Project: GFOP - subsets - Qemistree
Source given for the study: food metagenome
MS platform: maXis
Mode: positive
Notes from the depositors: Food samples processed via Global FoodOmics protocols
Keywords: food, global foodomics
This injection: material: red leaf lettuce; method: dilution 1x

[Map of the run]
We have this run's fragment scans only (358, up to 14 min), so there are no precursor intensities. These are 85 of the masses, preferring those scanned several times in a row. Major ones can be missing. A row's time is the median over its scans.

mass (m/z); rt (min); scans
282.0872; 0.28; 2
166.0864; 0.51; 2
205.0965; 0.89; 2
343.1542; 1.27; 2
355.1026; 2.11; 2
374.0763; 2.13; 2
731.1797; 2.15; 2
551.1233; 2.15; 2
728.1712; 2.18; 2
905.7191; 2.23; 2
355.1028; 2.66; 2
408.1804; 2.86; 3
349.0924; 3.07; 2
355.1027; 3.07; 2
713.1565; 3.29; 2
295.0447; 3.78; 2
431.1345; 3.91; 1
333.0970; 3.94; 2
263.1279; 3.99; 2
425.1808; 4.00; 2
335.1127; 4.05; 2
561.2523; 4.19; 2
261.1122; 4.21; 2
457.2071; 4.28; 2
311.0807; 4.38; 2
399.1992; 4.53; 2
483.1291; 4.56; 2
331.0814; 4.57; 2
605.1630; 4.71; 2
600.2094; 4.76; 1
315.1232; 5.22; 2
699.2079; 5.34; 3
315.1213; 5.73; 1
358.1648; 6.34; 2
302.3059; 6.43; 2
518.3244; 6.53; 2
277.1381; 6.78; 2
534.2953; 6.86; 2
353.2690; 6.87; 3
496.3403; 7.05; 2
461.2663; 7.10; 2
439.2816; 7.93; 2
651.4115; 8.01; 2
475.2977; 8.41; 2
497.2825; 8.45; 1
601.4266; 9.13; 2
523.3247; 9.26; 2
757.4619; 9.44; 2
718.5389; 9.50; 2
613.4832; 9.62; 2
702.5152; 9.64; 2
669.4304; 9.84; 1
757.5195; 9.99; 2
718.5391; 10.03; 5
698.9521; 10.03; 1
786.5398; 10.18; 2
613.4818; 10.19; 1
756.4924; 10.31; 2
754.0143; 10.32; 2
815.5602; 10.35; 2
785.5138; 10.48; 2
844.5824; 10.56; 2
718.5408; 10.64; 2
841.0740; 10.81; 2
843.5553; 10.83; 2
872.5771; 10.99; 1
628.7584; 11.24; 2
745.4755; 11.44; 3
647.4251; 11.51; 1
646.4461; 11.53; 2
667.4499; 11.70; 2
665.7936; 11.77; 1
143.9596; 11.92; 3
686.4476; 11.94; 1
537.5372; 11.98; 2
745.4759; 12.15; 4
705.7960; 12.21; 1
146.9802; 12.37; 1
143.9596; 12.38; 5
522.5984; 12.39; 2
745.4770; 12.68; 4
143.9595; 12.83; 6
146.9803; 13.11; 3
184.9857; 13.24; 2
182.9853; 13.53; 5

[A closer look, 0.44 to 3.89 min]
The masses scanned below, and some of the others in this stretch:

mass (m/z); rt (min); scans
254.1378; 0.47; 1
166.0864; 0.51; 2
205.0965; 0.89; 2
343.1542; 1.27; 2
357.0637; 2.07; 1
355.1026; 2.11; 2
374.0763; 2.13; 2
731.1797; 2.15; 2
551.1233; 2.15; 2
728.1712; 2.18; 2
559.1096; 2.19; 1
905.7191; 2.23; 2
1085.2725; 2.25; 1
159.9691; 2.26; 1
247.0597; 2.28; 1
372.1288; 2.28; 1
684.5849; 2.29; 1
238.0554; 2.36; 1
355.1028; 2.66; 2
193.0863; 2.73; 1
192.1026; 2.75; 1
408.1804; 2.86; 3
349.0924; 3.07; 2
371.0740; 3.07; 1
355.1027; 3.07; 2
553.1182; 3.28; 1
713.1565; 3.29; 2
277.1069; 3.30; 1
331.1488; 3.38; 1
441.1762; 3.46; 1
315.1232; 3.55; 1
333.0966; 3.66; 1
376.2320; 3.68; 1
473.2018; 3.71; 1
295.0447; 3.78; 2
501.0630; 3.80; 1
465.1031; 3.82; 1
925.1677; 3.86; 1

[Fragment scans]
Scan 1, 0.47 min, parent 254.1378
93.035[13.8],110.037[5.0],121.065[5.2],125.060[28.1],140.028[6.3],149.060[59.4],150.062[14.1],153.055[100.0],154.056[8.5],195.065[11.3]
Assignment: The ion is C13H20NO4+. (p = 0.99).
Assigned peaks: 93.035 C6H5O+; 121.065 C8H9O+; 125.060 C7H9O2+; 149.060 C9H9O2+; 153.055 C8H9O3+; 195.065 C10H11O4+ (C3H9N lost)

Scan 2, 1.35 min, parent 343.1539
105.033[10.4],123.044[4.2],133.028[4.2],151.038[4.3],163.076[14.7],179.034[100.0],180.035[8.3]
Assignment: The ion is C20H23O5+. (p = 0.98).
Assigned peaks: 105.033 C7H5O+; 123.044 C7H7O2+; 133.028 C8H5O2+; 163.076 C10H11O2+; 179.034 C9H7O4+

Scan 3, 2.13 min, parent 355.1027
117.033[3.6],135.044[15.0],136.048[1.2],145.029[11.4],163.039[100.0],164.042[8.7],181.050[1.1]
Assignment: [M+H]+, C16H18O9, O=C(C=Cc1ccc(O)c(O)c1)OC1CC(O)(C(=O)O)CC(O)C1O, Chlorogenic Acid [level 2] The isomer Cryptochlorogenic acid (O=C(C=Cc1ccc(O)c(O)c1)OC1C(O)CC(O)(C(=O)O)CC1O) fits about as well. (Organic oxygen compounds > Organooxygen compounds).
Assigned peaks: 117.033 C8H5O+; 135.044 C8H7O2+; 145.029 C9H5O2+; 163.039 C9H7O3+

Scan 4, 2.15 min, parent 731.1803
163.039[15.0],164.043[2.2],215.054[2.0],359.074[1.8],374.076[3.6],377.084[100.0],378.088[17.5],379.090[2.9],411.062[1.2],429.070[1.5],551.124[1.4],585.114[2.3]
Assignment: Elutes with scan 3, and the two masses fit one molecule, C16H18O9, as [M+H]+ there and [2M+Na]+ here. That would make the ion C32H36NaO18+.
Assigned peaks: 163.039 C9H7O3+; 377.084 C16H18NaO9+

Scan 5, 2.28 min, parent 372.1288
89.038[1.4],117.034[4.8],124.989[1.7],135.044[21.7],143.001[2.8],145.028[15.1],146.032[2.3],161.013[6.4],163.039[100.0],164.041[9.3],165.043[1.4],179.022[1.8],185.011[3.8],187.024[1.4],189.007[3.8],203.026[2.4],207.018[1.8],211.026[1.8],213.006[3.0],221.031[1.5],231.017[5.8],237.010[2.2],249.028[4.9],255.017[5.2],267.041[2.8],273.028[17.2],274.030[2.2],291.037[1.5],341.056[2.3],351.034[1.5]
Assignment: Likely formula C16H18O9 ([M+NH4]+, ion C16H22NO9+). (p = 0.95). Likely class: Cinnamic acids and derivatives.
Assigned peaks: 117.034 C8H5O+; 135.044 C8H7O2+; 145.028 C9H5O2+; 163.039 C9H7O3+

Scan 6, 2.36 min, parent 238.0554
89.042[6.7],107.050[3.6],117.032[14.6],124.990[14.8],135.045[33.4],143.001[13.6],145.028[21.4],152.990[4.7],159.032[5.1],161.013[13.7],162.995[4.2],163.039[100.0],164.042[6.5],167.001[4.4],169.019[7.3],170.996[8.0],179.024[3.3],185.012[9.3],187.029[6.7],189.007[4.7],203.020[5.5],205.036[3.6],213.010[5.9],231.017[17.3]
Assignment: Probably not a sample metabolite as such: calcium adduct ion, CaC7H18O4S+. (p = 0.79)

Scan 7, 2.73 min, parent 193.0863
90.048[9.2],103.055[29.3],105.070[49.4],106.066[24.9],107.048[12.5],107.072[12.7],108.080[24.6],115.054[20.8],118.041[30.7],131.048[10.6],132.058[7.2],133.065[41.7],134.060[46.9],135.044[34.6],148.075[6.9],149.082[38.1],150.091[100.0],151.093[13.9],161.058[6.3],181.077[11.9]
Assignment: The ion is C11H13O3+.

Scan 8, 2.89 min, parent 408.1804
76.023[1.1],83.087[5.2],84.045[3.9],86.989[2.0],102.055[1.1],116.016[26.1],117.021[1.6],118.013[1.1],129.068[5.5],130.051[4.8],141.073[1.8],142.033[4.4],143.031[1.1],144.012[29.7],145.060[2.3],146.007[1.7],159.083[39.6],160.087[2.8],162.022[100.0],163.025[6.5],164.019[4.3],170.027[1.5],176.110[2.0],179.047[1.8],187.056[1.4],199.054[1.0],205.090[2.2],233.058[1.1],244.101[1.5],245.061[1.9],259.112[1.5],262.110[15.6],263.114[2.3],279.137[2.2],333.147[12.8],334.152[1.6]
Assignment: Likely formula C16H29N3O7S ([M+H]+, ion C16H30N3O7S+). (p = 0.98). Likely class: Carboxylic acids and derivatives.
Assigned peaks: 83.087 C6H11+; 116.016 C4H6NOS+; 130.051 C5H8NO3+; 142.033 C6H8NOS+; 144.012 C5H6NO2S+; 159.083 C8H15OS+; 162.022 C5H8NO3S+; 164.019 C4H6NO6+; 262.110 C11H20NO4S+; 333.147 C14H25N2O5S+ (C2H5NO2 lost)

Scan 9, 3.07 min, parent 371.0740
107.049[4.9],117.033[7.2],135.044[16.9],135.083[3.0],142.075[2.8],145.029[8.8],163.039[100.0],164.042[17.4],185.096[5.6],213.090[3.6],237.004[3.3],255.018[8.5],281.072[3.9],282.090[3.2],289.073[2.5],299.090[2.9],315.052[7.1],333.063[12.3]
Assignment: Likely formula C17H16O8 ([M+Na]+, ion C17H16NaO8+). Another ion of the same compound would help confirm this. (p = 0.83).
Assigned peaks: 107.049 C7H7O+; 117.033 C8H5O+; 135.044 C8H7O2+; 145.029 C9H5O2+; 163.039 C9H7O3+; 185.096 C13H13O+

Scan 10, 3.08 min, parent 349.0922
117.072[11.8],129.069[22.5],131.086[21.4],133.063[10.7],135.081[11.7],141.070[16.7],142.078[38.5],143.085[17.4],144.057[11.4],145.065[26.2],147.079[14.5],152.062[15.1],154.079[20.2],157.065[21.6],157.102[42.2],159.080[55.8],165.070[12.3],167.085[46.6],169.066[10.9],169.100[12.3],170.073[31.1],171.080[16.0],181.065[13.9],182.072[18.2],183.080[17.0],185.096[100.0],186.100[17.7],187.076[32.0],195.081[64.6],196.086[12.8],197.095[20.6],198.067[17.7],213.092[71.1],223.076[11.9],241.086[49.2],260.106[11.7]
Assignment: Elutes with scan 9, and the two masses fit one molecule, C17H16O8, as [M+Na]+ there and [M+H]+ here. So this ion is probably C17H17O8+.
Assigned peaks: 129.069 C10H9+; 131.086 C10H11+; 135.081 C9H11O+; 141.070 C11H9+; 142.078 C11H10+•; 144.057 C10H8O+•; 145.065 C10H9O+; 152.062 C12H8+•; 157.065 C11H9O+; 157.102 C12H13+; 159.080 C11H11O+; 165.070 C13H9+; 167.085 C13H11+; 170.073 C12H10O+•; 171.080 C12H11O+; 181.065 C13H9O+; 182.072 C13H10O+•; 183.080 C13H11O+; 185.096 C13H13O+; 187.076 C12H11O2+; 195.081 C14H11O+; 198.067 C13H10O2+•; 213.092 C14H13O2+; 223.076 C15H11O2+; 241.086 C15H13O3+
Structure candidates for C17H16O8 [M+H]+, most likely first: Lactucin 15-oxalate, C=C1C(=O)OC2C3C(COC(=O)C(=O)O)=CC(=O)C3=C(C)CC(O)C12 14%; none of these 86%

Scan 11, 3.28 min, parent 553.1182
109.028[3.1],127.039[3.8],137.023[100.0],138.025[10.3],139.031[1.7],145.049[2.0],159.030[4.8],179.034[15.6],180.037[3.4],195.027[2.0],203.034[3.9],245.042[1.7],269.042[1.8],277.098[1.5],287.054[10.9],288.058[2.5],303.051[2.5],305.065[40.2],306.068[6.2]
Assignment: Likely formula C24H24O15 ([M+H]+, ion C24H25O15+). (p = 0.97).
Assigned peaks: 137.023 C7H5O3+; 159.030 C6H7O5+; 179.034 C9H7O4+; 287.054 C15H11O6+; 305.065 C15H13O7+
Structure candidates for C24H24O15 [M+H]+, most likely first: O=C(O)CC(=O)OCC1OC(OC2=C(c3cc(O)c(O)c(O)c3)OC3C=C(O)C=C(O)C3=C2)C(O)C(O)C1O 11%; O=C(CC(=O)OC1OC(CO)C(O)C(O)C1O)OC1=C(c2ccc(O)c(O)c2)OC2C=C(O)C=C(O)C2C1=O 3%; none of these 86%

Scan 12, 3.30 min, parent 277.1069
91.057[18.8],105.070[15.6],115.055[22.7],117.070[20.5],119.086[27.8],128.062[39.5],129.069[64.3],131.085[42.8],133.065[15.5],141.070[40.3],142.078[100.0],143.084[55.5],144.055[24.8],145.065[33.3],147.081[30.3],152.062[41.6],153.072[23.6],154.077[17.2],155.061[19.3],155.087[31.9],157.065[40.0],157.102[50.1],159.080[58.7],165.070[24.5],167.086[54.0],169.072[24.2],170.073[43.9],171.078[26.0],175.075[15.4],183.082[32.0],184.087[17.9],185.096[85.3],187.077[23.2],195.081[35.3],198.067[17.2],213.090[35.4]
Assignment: Tentatively Lactucin, C=C1C(=O)OC2C3C(CO)=CC(=O)C3=C(C)CC(O)C12 or a related isomer (C15H16O5, [M+H]+). (p = 0.52).
Assigned peaks: 105.070 C8H9+; 115.055 C9H7+; 117.070 C9H9+; 119.086 C9H11+; 128.062 C10H8+•; 129.069 C10H9+; 131.085 C10H11+; 133.065 C9H9O+; 141.070 C11H9+; 142.078 C11H10+•; 145.065 C10H9O+; 147.081 C10H11O+; 152.062 C12H8+•; 157.065 C11H9O+; 157.102 C12H13+; 159.080 C11H11O+; 165.070 C13H9+; 167.086 C13H11+; 170.073 C12H10O+•; 175.075 C11H11O2+; 185.096 C13H13O+ (C2H4O4 lost); 195.081 C14H11O+; 198.067 C13H10O2+•
Structure candidates for C15H16O5 [M+H]+, most likely first: Lactucin, C=C1C(=O)OC2C3C(CO)=CC(=O)C3=C(C)CC(O)C12 26%; none of these 74%

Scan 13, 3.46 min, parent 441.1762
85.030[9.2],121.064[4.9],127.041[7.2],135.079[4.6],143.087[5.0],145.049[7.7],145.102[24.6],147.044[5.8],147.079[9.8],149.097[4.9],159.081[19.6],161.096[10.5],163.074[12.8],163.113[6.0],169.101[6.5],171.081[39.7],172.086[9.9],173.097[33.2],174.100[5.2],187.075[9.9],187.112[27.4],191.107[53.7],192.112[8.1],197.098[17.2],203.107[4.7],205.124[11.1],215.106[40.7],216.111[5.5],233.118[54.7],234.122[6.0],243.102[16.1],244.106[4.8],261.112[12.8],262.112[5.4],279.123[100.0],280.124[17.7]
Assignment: Likely formula C21H28O10 ([M+H]+, ion C21H29O10+). (p = 0.82).
Assigned peaks: 121.064 C8H9O+; 143.087 C11H11+; 145.049 C6H9O4+; 145.102 C11H13+; 147.044 C9H7O2+; 149.097 C10H13O+; 159.081 C11H11O+; 161.096 C11H13O+; 169.101 C13H13+; 171.081 C12H11O+; 173.097 C12H13O+; 187.075 C12H11O2+; 187.112 C13H15O+; 191.107 C12H15O2+; 203.107 C13H15O2+; 215.106 C14H15O2+; 233.118 C14H17O3+; 243.102 C15H15O3+; 261.112 C15H17O4+; 279.123 C15H19O5+
Structure candidates for C21H28O10 [M+H]+, most likely first: Cichorioside B, CC1=C2C(=O)C=C(COC3OC(CO)C(O)C(O)C3O)C2C2OC(=O)C(C)C2C(O)C1 37%; Cichorioside H, CC1=C2C(=O)C=C(CO)C2C2OC(=O)C(C)C2CC1OC1OC(CO)C(O)C(O)C1O 4%; none of these 59%

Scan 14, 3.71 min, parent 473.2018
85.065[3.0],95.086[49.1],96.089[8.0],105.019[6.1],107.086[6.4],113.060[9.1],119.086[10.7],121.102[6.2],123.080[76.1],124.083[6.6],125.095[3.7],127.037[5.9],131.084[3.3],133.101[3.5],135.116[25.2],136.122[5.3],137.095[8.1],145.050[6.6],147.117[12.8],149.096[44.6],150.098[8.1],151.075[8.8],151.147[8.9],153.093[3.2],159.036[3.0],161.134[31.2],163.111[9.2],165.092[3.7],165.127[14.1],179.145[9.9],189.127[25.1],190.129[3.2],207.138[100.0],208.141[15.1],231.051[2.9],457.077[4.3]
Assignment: Likely formula C22H32O11 ([M+H]+, ion C22H33O11+). (p = 0.92).
Assigned peaks: 95.086 C7H11+; 105.019 C3H5O4+; 107.086 C8H11+; 113.060 C6H9O2+; 119.086 C9H11+; 123.080 C8H11O+; 135.116 C10H15+; 137.095 C9H13O+; 145.050 C6H9O4+; 147.117 C11H15+; 149.096 C10H13O+; 151.075 C9H11O2+; 165.127 C11H17O+; 189.127 C13H17O+; 207.138 C13H19O2+

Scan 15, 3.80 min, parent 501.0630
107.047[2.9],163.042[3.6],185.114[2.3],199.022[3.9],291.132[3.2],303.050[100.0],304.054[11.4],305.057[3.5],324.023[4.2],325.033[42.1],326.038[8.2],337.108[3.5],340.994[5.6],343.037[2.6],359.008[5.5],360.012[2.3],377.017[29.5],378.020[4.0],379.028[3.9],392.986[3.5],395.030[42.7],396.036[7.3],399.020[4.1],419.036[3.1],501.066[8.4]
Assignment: Tentatively Quercetin-3-O-glucuronide, O=C(O)C1OC(Oc2c(-c3ccc(O)c(O)c3)oc3cc(O)cc(O)c3c2=O)C(O)C(O)C1O or a related isomer (C21H18O13, [M+Na]+). (p = 0.63). Likely class: Flavonoids.
Assigned peaks: 303.050 C15H11O7+; 325.033 C15H10NaO7+; 399.020 C15H11O13+; 501.066 C21H18NaO13+ (precursor)
Structure candidates for C21H18O13 [M+Na]+, most likely first: Quercetin-3-O-glucuronide, O=C(O)C1OC(Oc2c(-c3ccc(O)c(O)c3)oc3cc(O)cc(O)c3c2=O)C(O)C(O)C1O 30%; Hypolaetin 8-glucuronide, O=C(O)C1OC(Oc2c(O)cc(O)c3c(=O)cc(-c4ccc(O)c(O)c4)oc23)C(O)C(O)C1O 7%; O=C(O)C1OC(Oc2cc3oc(-c4ccc(O)c(O)c4)cc(=O)c3c(O)c2O)C(O)C(O)C1O 5%; none of these 58%

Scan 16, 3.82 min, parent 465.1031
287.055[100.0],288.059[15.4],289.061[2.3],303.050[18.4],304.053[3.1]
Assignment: The ion is C21H21O12+. (p = 1.00). Likely class: Flavonoids.
Assigned peaks: 287.055 C15H11O6+; 303.050 C15H11O7+

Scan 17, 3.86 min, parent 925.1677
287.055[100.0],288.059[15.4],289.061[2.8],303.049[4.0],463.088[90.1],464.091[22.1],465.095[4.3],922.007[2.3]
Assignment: The ion is C42H37O24+. (p = 0.98). Likely class: Flavonoids.
Assigned peaks: 287.055 C15H11O6+; 303.049 C15H11O7+; 463.088 C21H19O12+

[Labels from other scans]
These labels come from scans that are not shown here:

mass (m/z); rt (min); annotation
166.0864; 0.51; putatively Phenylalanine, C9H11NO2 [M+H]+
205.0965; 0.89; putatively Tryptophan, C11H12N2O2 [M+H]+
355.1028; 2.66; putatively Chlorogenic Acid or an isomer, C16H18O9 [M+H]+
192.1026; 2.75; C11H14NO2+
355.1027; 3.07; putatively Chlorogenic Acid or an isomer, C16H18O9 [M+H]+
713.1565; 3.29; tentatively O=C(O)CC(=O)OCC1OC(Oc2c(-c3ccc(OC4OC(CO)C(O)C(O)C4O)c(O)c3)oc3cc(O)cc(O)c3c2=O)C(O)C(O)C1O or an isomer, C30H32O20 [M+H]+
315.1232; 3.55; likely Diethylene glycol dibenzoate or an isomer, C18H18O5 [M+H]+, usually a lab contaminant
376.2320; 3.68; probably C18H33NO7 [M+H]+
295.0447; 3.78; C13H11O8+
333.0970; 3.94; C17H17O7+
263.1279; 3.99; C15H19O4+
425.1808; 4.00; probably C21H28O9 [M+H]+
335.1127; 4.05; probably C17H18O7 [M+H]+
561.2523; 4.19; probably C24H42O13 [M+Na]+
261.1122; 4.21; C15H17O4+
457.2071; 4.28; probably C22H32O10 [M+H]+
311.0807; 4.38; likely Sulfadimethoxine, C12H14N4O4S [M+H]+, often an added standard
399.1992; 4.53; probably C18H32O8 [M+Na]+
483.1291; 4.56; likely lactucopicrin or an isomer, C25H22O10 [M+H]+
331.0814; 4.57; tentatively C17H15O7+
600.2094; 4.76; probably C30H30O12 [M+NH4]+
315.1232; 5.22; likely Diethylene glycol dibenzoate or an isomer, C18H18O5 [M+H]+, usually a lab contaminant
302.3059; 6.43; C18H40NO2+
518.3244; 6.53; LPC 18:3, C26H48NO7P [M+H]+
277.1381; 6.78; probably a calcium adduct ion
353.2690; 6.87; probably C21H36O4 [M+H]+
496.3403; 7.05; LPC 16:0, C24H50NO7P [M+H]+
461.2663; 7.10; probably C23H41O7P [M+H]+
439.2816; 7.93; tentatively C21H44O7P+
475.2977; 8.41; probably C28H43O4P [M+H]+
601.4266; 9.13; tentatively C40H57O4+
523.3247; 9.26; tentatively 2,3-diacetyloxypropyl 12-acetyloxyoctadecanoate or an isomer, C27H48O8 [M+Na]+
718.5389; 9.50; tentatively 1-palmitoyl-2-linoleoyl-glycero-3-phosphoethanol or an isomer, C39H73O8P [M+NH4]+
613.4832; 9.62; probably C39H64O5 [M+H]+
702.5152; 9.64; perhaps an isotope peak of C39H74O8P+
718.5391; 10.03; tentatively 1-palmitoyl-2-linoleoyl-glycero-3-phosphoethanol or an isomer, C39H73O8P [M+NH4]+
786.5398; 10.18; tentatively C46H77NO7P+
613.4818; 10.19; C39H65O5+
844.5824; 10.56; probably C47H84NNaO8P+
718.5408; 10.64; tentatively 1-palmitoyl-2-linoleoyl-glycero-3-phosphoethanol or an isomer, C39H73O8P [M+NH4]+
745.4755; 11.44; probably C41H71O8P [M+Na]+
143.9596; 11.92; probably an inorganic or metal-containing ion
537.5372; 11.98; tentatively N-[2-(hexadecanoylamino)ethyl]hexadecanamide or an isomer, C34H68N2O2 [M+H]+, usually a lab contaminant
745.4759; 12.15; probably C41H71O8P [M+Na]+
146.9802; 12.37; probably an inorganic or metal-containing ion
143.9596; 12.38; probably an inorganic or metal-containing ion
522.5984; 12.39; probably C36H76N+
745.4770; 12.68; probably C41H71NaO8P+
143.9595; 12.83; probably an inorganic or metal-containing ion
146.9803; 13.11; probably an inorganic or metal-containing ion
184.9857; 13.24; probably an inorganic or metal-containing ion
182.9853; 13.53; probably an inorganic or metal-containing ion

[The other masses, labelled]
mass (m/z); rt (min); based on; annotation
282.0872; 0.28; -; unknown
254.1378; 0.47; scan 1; C13H20NO4+
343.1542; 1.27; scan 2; C20H23O5+
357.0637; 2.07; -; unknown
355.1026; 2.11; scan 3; putatively Chlorogenic Acid or an isomer, C16H18O9 [M+H]+
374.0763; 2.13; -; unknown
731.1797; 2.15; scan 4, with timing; probably [2M+Na]+ of the molecule that gives 355.1026 (putatively Chlorogenic Acid or an isomer)
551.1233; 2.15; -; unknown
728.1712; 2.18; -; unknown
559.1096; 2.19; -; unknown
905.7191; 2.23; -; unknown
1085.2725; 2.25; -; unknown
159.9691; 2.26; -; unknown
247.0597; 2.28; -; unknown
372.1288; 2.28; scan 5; probably C16H18O9 [M+NH4]+
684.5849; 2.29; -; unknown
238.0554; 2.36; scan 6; probably a calcium adduct ion
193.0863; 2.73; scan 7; probably C11H13O3+
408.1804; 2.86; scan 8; probably C16H29N3O7S [M+H]+
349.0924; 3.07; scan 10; probably C17H16O8 [M+H]+
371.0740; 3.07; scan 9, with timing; probably [M+Na]+ of the molecule that gives 349.0924 (C17H16O8)
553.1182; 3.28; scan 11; probably C24H24O15 [M+H]+
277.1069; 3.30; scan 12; tentatively Lactucin or an isomer, C15H16O5 [M+H]+
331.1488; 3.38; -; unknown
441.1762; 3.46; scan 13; probably C21H28O10 [M+H]+
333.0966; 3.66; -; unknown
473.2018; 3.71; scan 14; probably C22H32O11 [M+H]+
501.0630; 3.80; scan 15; tentatively Quercetin-3-O-glucuronide or an isomer, C21H18O13 [M+Na]+
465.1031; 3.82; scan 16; C21H21O12+
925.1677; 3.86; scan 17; C42H37O24+
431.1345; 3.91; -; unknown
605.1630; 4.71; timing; probably [M+Na]+ of the molecule that gives 600.2094 (C30H30O12)
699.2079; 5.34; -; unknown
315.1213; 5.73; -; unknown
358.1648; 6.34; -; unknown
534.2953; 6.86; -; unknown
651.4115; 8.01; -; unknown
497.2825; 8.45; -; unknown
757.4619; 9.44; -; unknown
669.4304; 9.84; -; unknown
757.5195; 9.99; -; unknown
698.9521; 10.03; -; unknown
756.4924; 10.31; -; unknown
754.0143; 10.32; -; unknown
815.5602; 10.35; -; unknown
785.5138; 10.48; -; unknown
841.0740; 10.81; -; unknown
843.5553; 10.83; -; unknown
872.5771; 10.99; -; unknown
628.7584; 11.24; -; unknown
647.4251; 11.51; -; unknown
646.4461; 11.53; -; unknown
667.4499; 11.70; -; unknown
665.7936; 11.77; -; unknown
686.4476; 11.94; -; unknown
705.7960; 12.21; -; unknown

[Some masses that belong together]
- At 2.11 min, 2 masses probably come from one molecule, putatively Chlorogenic Acid or an isomer (C16H18O9): 355.1026 [M+H]+ and 731.1797 [2M+Na]+.
- At 3.07 min, 2 masses probably come from one molecule, C17H16O8: 349.0924 [M+H]+ and 371.0740 [M+Na]+.
- At 4.76 min, 2 masses probably come from one molecule, C30H30O12: 600.2094 [M+NH4]+ and 605.1630 [M+Na]+.